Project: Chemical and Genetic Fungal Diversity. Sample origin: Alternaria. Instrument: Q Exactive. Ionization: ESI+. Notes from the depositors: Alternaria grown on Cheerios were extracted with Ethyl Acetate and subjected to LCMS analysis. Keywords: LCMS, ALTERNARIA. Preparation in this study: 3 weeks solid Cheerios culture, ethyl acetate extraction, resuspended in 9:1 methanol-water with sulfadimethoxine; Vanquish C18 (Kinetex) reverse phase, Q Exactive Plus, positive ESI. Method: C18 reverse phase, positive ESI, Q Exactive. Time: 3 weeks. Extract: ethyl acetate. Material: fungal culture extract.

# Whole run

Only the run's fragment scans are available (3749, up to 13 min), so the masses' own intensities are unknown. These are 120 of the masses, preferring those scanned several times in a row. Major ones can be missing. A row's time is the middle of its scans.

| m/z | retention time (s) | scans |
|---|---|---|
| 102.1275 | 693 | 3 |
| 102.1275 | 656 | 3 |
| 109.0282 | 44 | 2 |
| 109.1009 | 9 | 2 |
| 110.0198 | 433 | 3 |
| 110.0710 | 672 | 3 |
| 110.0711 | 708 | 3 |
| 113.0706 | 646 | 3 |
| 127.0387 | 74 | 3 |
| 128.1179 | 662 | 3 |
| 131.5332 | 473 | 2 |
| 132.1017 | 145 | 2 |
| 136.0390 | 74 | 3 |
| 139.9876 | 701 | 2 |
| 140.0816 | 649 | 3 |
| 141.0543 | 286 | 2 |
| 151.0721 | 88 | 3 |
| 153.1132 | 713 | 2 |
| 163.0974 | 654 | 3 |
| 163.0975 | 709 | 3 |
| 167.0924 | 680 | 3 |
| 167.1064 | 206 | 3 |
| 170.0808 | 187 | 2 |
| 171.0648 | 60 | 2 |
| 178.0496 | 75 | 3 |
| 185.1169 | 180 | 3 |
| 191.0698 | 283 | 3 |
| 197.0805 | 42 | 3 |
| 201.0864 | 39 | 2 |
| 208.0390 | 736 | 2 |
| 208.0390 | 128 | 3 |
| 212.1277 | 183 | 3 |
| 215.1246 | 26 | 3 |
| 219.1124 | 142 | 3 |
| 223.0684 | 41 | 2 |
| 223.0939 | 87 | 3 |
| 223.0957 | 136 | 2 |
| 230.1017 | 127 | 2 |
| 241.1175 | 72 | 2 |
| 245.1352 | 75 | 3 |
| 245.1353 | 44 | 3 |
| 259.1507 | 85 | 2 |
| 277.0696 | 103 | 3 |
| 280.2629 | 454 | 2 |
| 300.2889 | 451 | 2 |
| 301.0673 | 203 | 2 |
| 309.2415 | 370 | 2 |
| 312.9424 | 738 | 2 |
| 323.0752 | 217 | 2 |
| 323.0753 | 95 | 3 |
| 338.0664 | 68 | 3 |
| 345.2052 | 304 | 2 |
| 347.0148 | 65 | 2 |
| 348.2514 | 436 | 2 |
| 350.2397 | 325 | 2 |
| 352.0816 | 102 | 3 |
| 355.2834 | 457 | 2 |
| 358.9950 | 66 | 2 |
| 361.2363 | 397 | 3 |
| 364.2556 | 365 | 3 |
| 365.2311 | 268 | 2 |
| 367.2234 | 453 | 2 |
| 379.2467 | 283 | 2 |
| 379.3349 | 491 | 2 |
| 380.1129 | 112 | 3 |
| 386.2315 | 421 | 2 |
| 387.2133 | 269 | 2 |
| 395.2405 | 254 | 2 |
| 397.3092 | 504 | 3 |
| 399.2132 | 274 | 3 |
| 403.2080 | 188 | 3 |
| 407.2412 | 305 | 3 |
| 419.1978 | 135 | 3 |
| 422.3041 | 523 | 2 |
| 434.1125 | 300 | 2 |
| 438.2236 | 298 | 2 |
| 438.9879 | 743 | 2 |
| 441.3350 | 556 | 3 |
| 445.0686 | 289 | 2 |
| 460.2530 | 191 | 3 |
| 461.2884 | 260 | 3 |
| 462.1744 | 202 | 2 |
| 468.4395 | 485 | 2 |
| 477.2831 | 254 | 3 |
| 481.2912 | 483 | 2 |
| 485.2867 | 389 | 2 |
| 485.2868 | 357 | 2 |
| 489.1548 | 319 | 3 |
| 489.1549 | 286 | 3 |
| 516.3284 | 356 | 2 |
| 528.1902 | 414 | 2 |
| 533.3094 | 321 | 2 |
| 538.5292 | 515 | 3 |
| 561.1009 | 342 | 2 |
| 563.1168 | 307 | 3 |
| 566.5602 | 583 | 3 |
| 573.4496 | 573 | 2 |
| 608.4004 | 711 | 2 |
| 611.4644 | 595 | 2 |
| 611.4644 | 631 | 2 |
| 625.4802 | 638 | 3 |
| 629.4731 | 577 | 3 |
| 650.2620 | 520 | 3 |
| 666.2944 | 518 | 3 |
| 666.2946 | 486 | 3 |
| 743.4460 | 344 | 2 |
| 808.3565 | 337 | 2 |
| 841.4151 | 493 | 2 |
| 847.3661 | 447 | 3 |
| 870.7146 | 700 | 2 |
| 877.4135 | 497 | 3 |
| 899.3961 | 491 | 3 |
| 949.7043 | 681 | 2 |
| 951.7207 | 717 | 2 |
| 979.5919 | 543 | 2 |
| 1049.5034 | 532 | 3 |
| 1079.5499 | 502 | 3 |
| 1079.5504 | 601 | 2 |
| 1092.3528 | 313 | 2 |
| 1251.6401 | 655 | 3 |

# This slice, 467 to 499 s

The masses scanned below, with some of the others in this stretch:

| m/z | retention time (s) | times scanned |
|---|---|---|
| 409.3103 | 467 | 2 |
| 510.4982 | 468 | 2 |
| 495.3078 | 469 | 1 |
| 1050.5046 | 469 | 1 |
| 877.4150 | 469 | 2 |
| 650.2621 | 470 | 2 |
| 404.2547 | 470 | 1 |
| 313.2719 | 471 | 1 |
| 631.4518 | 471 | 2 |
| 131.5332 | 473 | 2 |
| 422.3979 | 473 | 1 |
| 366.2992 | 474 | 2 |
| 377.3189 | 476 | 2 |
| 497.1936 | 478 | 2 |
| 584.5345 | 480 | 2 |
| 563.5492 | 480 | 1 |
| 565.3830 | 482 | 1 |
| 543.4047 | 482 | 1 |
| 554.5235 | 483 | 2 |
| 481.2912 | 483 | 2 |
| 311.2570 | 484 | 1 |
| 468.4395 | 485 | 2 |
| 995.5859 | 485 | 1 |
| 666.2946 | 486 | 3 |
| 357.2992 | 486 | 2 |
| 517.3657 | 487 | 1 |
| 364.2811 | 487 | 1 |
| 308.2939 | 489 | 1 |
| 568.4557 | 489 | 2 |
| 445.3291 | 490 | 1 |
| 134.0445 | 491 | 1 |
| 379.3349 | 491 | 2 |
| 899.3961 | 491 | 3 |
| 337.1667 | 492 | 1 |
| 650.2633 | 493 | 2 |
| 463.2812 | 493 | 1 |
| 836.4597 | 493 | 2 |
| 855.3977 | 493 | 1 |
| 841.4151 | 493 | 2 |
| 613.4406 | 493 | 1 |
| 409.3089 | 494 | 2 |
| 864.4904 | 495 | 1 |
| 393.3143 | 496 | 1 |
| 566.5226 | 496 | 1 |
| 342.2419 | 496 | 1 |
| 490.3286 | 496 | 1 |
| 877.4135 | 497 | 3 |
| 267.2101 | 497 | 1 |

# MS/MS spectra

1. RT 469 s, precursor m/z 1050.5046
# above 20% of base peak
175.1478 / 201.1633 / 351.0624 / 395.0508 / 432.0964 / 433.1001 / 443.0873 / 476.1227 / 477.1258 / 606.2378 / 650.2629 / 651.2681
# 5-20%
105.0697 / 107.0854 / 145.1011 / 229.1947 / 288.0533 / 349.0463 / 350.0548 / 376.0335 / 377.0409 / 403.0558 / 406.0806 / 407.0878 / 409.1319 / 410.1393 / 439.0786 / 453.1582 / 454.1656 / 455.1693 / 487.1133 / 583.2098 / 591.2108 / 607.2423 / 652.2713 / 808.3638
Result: By mass alone: 145.1011 C11H13+, 107.0854 C8H11+, 105.0697 C8H9+.

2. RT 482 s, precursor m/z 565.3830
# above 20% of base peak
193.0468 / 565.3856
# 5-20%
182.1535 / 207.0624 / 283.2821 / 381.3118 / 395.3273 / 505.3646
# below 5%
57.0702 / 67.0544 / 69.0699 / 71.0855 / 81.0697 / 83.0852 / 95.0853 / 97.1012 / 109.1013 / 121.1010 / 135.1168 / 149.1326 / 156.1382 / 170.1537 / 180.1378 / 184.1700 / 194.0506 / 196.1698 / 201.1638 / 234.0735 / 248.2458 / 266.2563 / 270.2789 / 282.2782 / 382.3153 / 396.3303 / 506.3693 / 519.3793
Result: Tentative composition C34H54NaO5+. This ion alone may not settle the call.
Fragment ions: 565.3856 precursor | 519.3793 C33H52NaO3+ loss of CH2O2 | 505.3646 C32H50NaO3+ loss of C2H4O2 | 395.3273 C26H44NaO+ | 381.3118 C25H42NaO+ | 207.0624 C9H12NaO4+ | 201.1638 C15H21+ | 193.0468 C8H10NaO4+ | 135.1168 C10H15+ | 109.1013 C8H13+ | 97.1012 C7H13+ | 95.0853 C7H11+ | 83.0852 C6H11+ | 81.0697 C6H9+ | 71.0855 C5H11+ | 69.0699 C5H9+ | 57.0702 C4H9+

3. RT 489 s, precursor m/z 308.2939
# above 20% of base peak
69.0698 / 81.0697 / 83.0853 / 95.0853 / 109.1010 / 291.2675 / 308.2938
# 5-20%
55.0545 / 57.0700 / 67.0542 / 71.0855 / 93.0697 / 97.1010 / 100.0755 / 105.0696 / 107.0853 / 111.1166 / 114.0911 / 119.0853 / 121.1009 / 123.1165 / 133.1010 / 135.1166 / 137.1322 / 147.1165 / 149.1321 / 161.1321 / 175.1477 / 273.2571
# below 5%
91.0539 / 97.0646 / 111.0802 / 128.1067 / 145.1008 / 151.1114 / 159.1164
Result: A weak lead: FA 20:2 amide, C20H37NO, [M+H]+.
Fragment ions: 308.2938 precursor | 291.2675 C20H35O+ loss of NH3 | 273.2571 C20H33+ loss of H2O + NH3 | 161.1321 C12H17+ | 159.1164 C12H15+ | 151.1114 C10H15O+ | 149.1321 C11H17+ | 147.1165 C11H15+ | 145.1008 C11H13+ | 137.1322 C10H17+ | 135.1166 C10H15+ | 133.1010 C10H13+ | 128.1067 C7H14NO+ | 123.1165 C9H15+ | 119.0853 C9H11+ | 114.0911 C6H12NO+ | 111.1166 C8H15+ | 111.0802 C7H11O+ | 109.1010 C8H13+ | 107.0853 C8H11+ | 105.0696 C8H9+ | 100.0755 C5H10NO+ | 97.1010 C7H13+ | 97.0646 C6H9O+ | 95.0853 C7H11+ | 93.0697 C7H9+ | 91.0539 C7H7+ | 83.0853 C6H11+ | 81.0697 C6H9+ | 71.0855 C5H11+ | 69.0698 C5H9+ | 67.0542 C5H7+ | 57.0700 C4H9+ | 55.0545 C4H7+

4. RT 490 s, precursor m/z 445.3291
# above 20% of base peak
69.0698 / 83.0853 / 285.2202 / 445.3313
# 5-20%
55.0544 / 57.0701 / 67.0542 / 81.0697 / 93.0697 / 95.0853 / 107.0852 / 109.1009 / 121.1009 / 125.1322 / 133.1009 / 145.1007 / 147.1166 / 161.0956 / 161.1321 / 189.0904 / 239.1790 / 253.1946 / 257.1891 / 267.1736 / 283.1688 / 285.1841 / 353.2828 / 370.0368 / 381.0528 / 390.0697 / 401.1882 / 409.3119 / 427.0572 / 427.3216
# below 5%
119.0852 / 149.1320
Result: C28H45O4+; most likely C28H44O4 as [M+H]+. No structure assigned.
Possible structures for C28H44O4 [M+H]+ (probability): 3beta,5alpha,9alpha-trihydroxyergosta-7,22-dien-6-one, CC(C)C(C)C=CC(C)C1CCC2C3=CC(=O)C4(O)CC(O)CCC4(C)C3(O)CCC21C: 0.32 | CC(C)C(C)C=CC(C)C1CCC2C1(C)CCC1C23OOC2(C=C3O)CC(O)CCC12C: 0.07 | 5,9-Epidioxy-3-hydroxyergost-7-en-6-one, CC(C)C(C)CCC(C)C1CCC2C3=CC(=O)C45CC(O)CCC4(C)C3(CCC21C)OO5: 0.04 | CC(C)C(C)C=CC(C)C1CCC2C1(C)CCC1C23OOC2(CC(O)CCC12C)C1OC13: 0.03 | none of these: 0.54
Fragment ions: 445.3313 precursor | 353.2828 C25H37O+ loss of C3H8O3 | 285.2202 C20H29O+ | 285.1841 C19H25O2+ | 257.1891 C18H25O+ | 253.1946 C19H25+ | 239.1790 C18H23+ | 189.0904 C12H13O2+ | 161.1321 C12H17+ | 161.0956 C11H13O+ | 149.1320 C11H17+ | 147.1166 C11H15+ | 145.1007 C11H13+ | 133.1009 C10H13+ | 125.1322 C9H17+ | 119.0852 C9H11+ | 109.1009 C8H13+ | 107.0852 C8H11+ | 95.0853 C7H11+ | 93.0697 C7H9+ | 83.0853 C6H11+ | 81.0697 C6H9+ | 69.0698 C5H9+ | 67.0542 C5H7+ | 57.0701 C4H9+ | 55.0544 C4H7+

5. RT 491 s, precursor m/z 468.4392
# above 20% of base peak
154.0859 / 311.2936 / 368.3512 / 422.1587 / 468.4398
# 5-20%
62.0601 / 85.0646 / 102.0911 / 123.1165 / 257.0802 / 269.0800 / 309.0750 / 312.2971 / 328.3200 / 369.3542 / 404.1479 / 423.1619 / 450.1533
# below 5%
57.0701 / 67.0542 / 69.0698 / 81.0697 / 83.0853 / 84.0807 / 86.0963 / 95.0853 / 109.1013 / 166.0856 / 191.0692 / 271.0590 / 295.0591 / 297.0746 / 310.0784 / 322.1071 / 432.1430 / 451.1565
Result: C29H58NO3+; most likely C29H57NO3 as [M+H]+. No structure assigned.
Possible structures for C29H57NO3 [M+H]+ (probability): CCCCCCCCCCCCCCCCCC(=O)OCCN1C(C)(C)CC(O)CC1(C)C: 0.49 | none of these: 0.51
Fragment ions: 468.4398 precursor | 368.3512 C23H46NO2+ | 328.3200 C20H42NO2+ | 311.2936 C20H39O2+ | 154.0859 C8H12NO2+ | 123.1165 C9H15+ | 102.0911 C5H12NO+ | 95.0853 C7H11+ | 86.0963 C5H12N+ | 85.0646 C5H9O+ | 84.0807 C5H10N+ | 83.0853 C6H11+ | 81.0697 C6H9+ | 69.0698 C5H9+ | 62.0601 C2H8NO+ | 57.0701 C4H9+

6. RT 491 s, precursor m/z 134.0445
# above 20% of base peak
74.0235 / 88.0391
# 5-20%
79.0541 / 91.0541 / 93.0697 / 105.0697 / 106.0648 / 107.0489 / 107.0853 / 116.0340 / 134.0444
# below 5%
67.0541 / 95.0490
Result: Tentatively Aspartic acid, NC(CC(=O)O)C(=O)O (C4H7NO4, [M+H]+). Class: Carboxylic acids and derivatives.
Possible structures for C4H7NO4 [M+H]+ (probability): Aspartic acid, NC(CC(=O)O)C(=O)O: 0.56 | 2-acetyloxy-2-aminoacetic acid, CC(=O)OC(N)C(=O)O: 0.03 | none of these: 0.41
Fragment ions: 134.0444 precursor | 116.0340 C4H6NO3+ loss of H2O | 88.0391 C3H6NO2+ loss of CH2O2 | 74.0235 C2H4NO2+ loss of C2H4O2

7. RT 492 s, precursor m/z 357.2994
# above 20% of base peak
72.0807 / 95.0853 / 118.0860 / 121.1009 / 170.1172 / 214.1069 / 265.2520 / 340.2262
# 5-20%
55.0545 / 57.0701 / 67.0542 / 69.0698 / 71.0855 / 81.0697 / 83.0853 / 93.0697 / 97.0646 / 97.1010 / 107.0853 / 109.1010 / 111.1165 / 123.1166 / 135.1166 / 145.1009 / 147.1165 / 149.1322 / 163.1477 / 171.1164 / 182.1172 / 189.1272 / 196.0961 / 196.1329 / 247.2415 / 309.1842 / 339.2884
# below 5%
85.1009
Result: Ion formula C21H41O4+; adduct and structure open.
Fragment ions: 339.2884 C21H39O3+ loss of H2O | 265.2520 C18H33O+ loss of C3H8O3 | 247.2415 C18H31+ | 189.1272 C13H17O+ | 171.1164 C13H15+ | 163.1477 C12H19+ | 149.1322 C11H17+ | 147.1165 C11H15+ | 145.1009 C11H13+ | 135.1166 C10H15+ | 123.1166 C9H15+ | 111.1165 C8H15+ | 109.1010 C8H13+ | 107.0853 C8H11+ | 97.1010 C7H13+ | 97.0646 C6H9O+ | 95.0853 C7H11+ | 93.0697 C7H9+ | 85.1009 C6H13+ | 83.0853 C6H11+ | 81.0697 C6H9+ | 71.0855 C5H11+ | 69.0698 C5H9+ | 67.0542 C5H7+ | 57.0701 C4H9+ | 55.0545 C4H7+

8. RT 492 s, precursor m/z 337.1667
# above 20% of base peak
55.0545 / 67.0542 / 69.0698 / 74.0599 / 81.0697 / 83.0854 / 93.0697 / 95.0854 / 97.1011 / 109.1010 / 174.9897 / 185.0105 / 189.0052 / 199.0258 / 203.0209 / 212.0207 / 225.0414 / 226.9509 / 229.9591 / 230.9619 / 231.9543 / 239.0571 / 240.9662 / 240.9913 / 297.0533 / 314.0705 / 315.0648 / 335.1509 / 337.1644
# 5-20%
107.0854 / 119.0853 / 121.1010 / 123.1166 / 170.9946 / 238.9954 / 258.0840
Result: Reads as nickel adduct ion (NiC18H31O2+). This scan alone may not settle the call.

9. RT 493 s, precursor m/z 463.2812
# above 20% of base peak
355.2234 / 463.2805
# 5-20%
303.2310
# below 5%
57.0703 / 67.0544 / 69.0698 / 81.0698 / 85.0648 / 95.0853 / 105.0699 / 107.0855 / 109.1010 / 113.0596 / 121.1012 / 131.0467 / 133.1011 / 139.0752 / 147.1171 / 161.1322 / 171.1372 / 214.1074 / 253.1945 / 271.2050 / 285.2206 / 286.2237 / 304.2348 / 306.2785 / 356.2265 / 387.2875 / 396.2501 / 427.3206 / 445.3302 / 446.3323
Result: C28H40NaO4+; most likely C28H40O4 as [M+Na]+. No structure assigned.
Possible structures for C28H40O4 [M+Na]+ (probability): Jiangxienone, CC(C)C(C)C=CC(C)C1CCC2C(=CC(=O)OC3(C)CCC=CC3=O)C(=O)CCC21C: 0.43 | none of these: 0.57
Fragment ions: 463.2805 precursor | 355.2234 C21H32NaO3+ | 303.2310 C20H31O2+ | 285.2206 C20H29O+ | 271.2050 C19H27O+ | 253.1945 C19H25+ | 161.1322 C12H17+ | 109.1010 C8H13+ | 95.0853 C7H11+

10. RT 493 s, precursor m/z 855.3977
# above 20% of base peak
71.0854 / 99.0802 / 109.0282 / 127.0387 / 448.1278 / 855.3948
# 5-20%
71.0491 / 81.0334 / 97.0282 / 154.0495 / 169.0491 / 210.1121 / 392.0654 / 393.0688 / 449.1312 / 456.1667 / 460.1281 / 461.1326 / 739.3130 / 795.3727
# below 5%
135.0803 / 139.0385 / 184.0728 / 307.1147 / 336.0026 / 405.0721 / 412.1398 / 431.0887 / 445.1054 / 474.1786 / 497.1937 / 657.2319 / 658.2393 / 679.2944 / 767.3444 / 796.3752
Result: By mass alone: 169.0491 C8H9O4+, 154.0495 C7H8NO3+, 139.0385 C7H7O3+, 135.0803 C9H11O+, 127.0387 C6H7O3+, 109.0282 C6H5O2+, 99.0802 C6H11O+, 97.0282 C5H5O2+, 81.0334 C5H5O+, 71.0854 C5H11+, 71.0491 C4H7O+.

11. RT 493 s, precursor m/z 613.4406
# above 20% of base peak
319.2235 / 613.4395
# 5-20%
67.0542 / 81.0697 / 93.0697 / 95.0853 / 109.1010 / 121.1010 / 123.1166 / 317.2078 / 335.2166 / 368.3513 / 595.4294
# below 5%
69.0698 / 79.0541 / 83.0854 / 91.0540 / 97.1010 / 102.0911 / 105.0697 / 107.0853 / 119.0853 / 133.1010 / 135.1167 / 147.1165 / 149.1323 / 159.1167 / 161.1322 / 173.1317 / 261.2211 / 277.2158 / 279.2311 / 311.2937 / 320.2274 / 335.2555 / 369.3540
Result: Tentative composition C36H62NaO6+. This ion alone may not settle the call.
Fragment ions: 613.4395 precursor | 335.2555 C19H36NaO3+ | 319.2235 C18H32NaO3+ | 317.2078 C18H30NaO3+ | 311.2937 C20H39O2+ | 279.2311 C18H31O2+ | 277.2158 C18H29O2+ | 261.2211 C18H29O+ | 173.1317 C13H17+ | 161.1322 C12H17+ | 159.1167 C12H15+ | 149.1323 C11H17+ | 147.1165 C11H15+ | 135.1167 C10H15+ | 133.1010 C10H13+ | 123.1166 C9H15+ | 119.0853 C9H11+ | 109.1010 C8H13+ | 107.0853 C8H11+ | 105.0697 C8H9+ | 97.1010 C7H13+ | 95.0853 C7H11+ | 93.0697 C7H9+ | 91.0540 C7H7+ | 83.0854 C6H11+ | 81.0697 C6H9+ | 79.0541 C6H7+ | 69.0698 C5H9+ | 67.0542 C5H7+

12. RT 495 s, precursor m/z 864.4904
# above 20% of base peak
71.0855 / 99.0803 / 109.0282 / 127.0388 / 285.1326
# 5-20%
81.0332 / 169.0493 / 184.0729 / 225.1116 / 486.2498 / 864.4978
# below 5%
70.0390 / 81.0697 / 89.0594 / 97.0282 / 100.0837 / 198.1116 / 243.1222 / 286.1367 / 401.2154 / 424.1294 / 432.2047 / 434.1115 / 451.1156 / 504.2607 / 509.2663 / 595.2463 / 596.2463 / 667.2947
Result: By mass alone: 169.0493 C8H9O4+, 127.0388 C6H7O3+, 109.0282 C6H5O2+, 99.0803 C6H11O+, 81.0332 C5H5O+, 71.0855 C5H11+.

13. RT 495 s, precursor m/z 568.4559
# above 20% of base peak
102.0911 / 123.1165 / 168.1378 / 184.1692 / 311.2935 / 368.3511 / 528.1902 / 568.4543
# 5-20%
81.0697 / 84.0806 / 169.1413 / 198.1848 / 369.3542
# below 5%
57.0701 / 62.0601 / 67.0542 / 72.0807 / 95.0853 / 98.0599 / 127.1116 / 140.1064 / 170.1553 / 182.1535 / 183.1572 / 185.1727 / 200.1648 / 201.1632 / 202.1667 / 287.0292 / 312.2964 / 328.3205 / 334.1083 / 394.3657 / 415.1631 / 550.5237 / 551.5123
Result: Tentative composition C33H62NO6+.
Fragment ions: 568.4543 precursor | 394.3657 C25H48NO2+ | 368.3511 C23H46NO2+ | 311.2935 C20H39O2+ | 198.1848 C12H24NO+ | 184.1692 C11H22NO+ | 182.1535 C11H20NO+ | 168.1378 C10H18NO+ | 123.1165 C9H15+ | 102.0911 C5H12NO+ | 98.0599 C5H8NO+ | 95.0853 C7H11+ | 84.0806 C5H10N+ | 81.0697 C6H9+ | 62.0601 C2H8NO+

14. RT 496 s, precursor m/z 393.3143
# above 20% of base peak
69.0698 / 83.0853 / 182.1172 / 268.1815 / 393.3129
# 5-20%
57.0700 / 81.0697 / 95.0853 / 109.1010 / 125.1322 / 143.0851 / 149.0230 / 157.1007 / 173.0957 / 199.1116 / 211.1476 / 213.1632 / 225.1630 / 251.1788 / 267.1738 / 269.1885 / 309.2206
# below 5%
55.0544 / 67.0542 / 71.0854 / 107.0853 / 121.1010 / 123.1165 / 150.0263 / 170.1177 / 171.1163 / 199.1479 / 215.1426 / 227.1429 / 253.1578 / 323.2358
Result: Tentatively Ergosta-4,6,8(14),22-tetraen-3-one, CC(C)C(C)C=CC(C)C1CCC2=C3C=CC4=CC(=O)CCC4(C)C3CCC21C (C28H40O, [M+H]+).
Possible structures for C28H40O [M+H]+ (probability): Ergosta-4,6,8(14),22-tetraen-3-one, CC(C)C(C)C=CC(C)C1CCC2=C3C=CC4=CC(=O)CCC4(C)C3CCC21C: 0.64 | none of these: 0.36
Fragment ions: 393.3129 precursor | 323.2358 C23H31O+ loss of C5H10 | 309.2206 C22H29O+ loss of C6H12 | 269.1885 C19H25O+ | 268.1815 C19H24O+• | 267.1738 C19H23O+ | 253.1578 C18H21O+ | 251.1788 C19H23+ | 227.1429 C16H19O+ | 225.1630 C17H21+ | 215.1426 C15H19O+ | 213.1632 C16H21+ | 211.1476 C16H19+ | 199.1479 C15H19+ | 199.1116 C14H15O+ | 173.0957 C12H13O+ | 171.1163 C13H15+ | 157.1007 C12H13+ | 143.0851 C11H11+ | 125.1322 C9H17+ | 123.1165 C9H15+ | 109.1010 C8H13+ | 107.0853 C8H11+ | 95.0853 C7H11+ | 83.0853 C6H11+ | 81.0697 C6H9+ | 71.0854 C5H11+ | 69.0698 C5H9+ | 67.0542 C5H7+ | 57.0700 C4H9+ | 55.0544 C4H7+

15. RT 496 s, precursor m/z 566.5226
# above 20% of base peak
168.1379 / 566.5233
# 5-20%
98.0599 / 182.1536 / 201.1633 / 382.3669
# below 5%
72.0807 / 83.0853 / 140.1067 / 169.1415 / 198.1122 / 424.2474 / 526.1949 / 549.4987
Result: Candidate ion formulas, none certain: C34H68N3O3+ 0.76. Top candidate: [M+H]+ of C34H67N3O3. If C34H68N3O3+: fragment formulas: 382.3669 C24H48NO2+, 201.1633 C15H21+, 182.1536 C11H20NO+, 168.1379 C10H18NO+, 140.1067 C8H14NO+, 98.0599 C5H8NO+.

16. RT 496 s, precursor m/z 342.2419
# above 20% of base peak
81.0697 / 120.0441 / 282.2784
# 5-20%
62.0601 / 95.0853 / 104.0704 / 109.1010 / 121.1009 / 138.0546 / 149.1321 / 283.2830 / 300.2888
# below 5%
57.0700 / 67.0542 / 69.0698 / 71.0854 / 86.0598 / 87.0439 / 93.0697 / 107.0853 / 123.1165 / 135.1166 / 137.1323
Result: Ion formula C22H32NO2+; adduct and structure open. Some main peaks are unassigned, so the spectrum may be mixed.

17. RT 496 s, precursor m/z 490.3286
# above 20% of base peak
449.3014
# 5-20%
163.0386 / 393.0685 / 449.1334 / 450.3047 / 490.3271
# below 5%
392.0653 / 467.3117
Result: Candidate ion formulas, none certain: C25H49NO6P+ 0.19.

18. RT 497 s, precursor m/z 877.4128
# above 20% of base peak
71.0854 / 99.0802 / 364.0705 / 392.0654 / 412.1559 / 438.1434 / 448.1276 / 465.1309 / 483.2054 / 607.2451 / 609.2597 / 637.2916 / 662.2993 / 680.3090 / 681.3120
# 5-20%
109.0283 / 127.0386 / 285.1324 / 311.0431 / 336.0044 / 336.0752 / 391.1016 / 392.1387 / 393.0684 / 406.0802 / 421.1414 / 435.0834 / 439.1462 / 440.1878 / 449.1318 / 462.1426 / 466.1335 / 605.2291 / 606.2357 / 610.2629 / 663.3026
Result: By mass alone: 127.0386 C6H7O3+, 109.0283 C6H5O2+, 99.0802 C6H11O+, 71.0854 C5H11+.

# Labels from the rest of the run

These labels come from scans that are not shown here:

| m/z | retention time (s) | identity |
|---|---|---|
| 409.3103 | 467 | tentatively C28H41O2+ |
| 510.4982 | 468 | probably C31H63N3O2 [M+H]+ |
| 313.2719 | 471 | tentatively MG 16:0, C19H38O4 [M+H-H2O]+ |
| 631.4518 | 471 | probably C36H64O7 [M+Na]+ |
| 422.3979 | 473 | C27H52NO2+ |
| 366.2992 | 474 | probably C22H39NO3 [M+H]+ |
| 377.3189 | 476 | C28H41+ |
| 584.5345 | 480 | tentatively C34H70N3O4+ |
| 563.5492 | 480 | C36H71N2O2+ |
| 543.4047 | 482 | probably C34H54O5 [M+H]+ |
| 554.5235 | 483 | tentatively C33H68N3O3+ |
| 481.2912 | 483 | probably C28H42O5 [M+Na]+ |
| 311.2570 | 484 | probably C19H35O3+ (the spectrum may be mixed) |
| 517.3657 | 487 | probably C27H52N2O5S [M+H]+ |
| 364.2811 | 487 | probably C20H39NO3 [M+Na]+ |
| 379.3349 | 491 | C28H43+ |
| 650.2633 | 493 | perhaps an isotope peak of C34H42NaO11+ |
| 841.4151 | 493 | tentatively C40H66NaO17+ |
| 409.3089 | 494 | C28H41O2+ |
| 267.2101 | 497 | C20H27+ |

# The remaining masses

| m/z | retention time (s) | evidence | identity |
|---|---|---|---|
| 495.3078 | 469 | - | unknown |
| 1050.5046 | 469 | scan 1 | unknown |
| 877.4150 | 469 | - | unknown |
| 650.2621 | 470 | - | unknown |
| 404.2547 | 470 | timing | probably [M+K]+ of the molecule that gives 366.2992 (C22H39NO3) |
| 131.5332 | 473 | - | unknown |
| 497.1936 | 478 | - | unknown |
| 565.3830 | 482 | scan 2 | tentatively C34H54NaO5+ |
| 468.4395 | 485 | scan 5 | probably C29H57NO3 [M+H]+ |
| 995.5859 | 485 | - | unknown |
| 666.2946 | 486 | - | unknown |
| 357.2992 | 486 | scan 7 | C21H41O4+ |
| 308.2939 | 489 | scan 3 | tentatively FA 20:2 amide, C20H37NO [M+H]+ |
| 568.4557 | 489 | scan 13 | tentatively C33H62NO6+ |
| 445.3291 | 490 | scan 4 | probably C28H44O4 [M+H]+ |
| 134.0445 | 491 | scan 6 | tentatively Aspartic acid, C4H7NO4 [M+H]+ |
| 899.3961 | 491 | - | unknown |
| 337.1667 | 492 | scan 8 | probably a nickel adduct ion |
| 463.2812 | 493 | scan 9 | probably C28H40O4 [M+Na]+ |
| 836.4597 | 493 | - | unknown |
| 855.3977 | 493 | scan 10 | unknown |
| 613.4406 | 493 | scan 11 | tentatively C36H62NaO6+ |
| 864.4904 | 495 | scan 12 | unknown |
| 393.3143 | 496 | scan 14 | tentatively Ergosta-4,6,8(14),22-tetraen-3-one, C28H40O [M+H]+ |
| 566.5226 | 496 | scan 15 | unknown |
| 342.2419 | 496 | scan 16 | probably C22H32NO2+ (the spectrum may be mixed) |
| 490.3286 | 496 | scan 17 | unknown |
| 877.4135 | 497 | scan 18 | unknown |

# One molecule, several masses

- At 474 s, 2 masses probably come from one molecule, C22H39NO3: 366.2992 [M+H]+ and 404.2547 [M+K]+.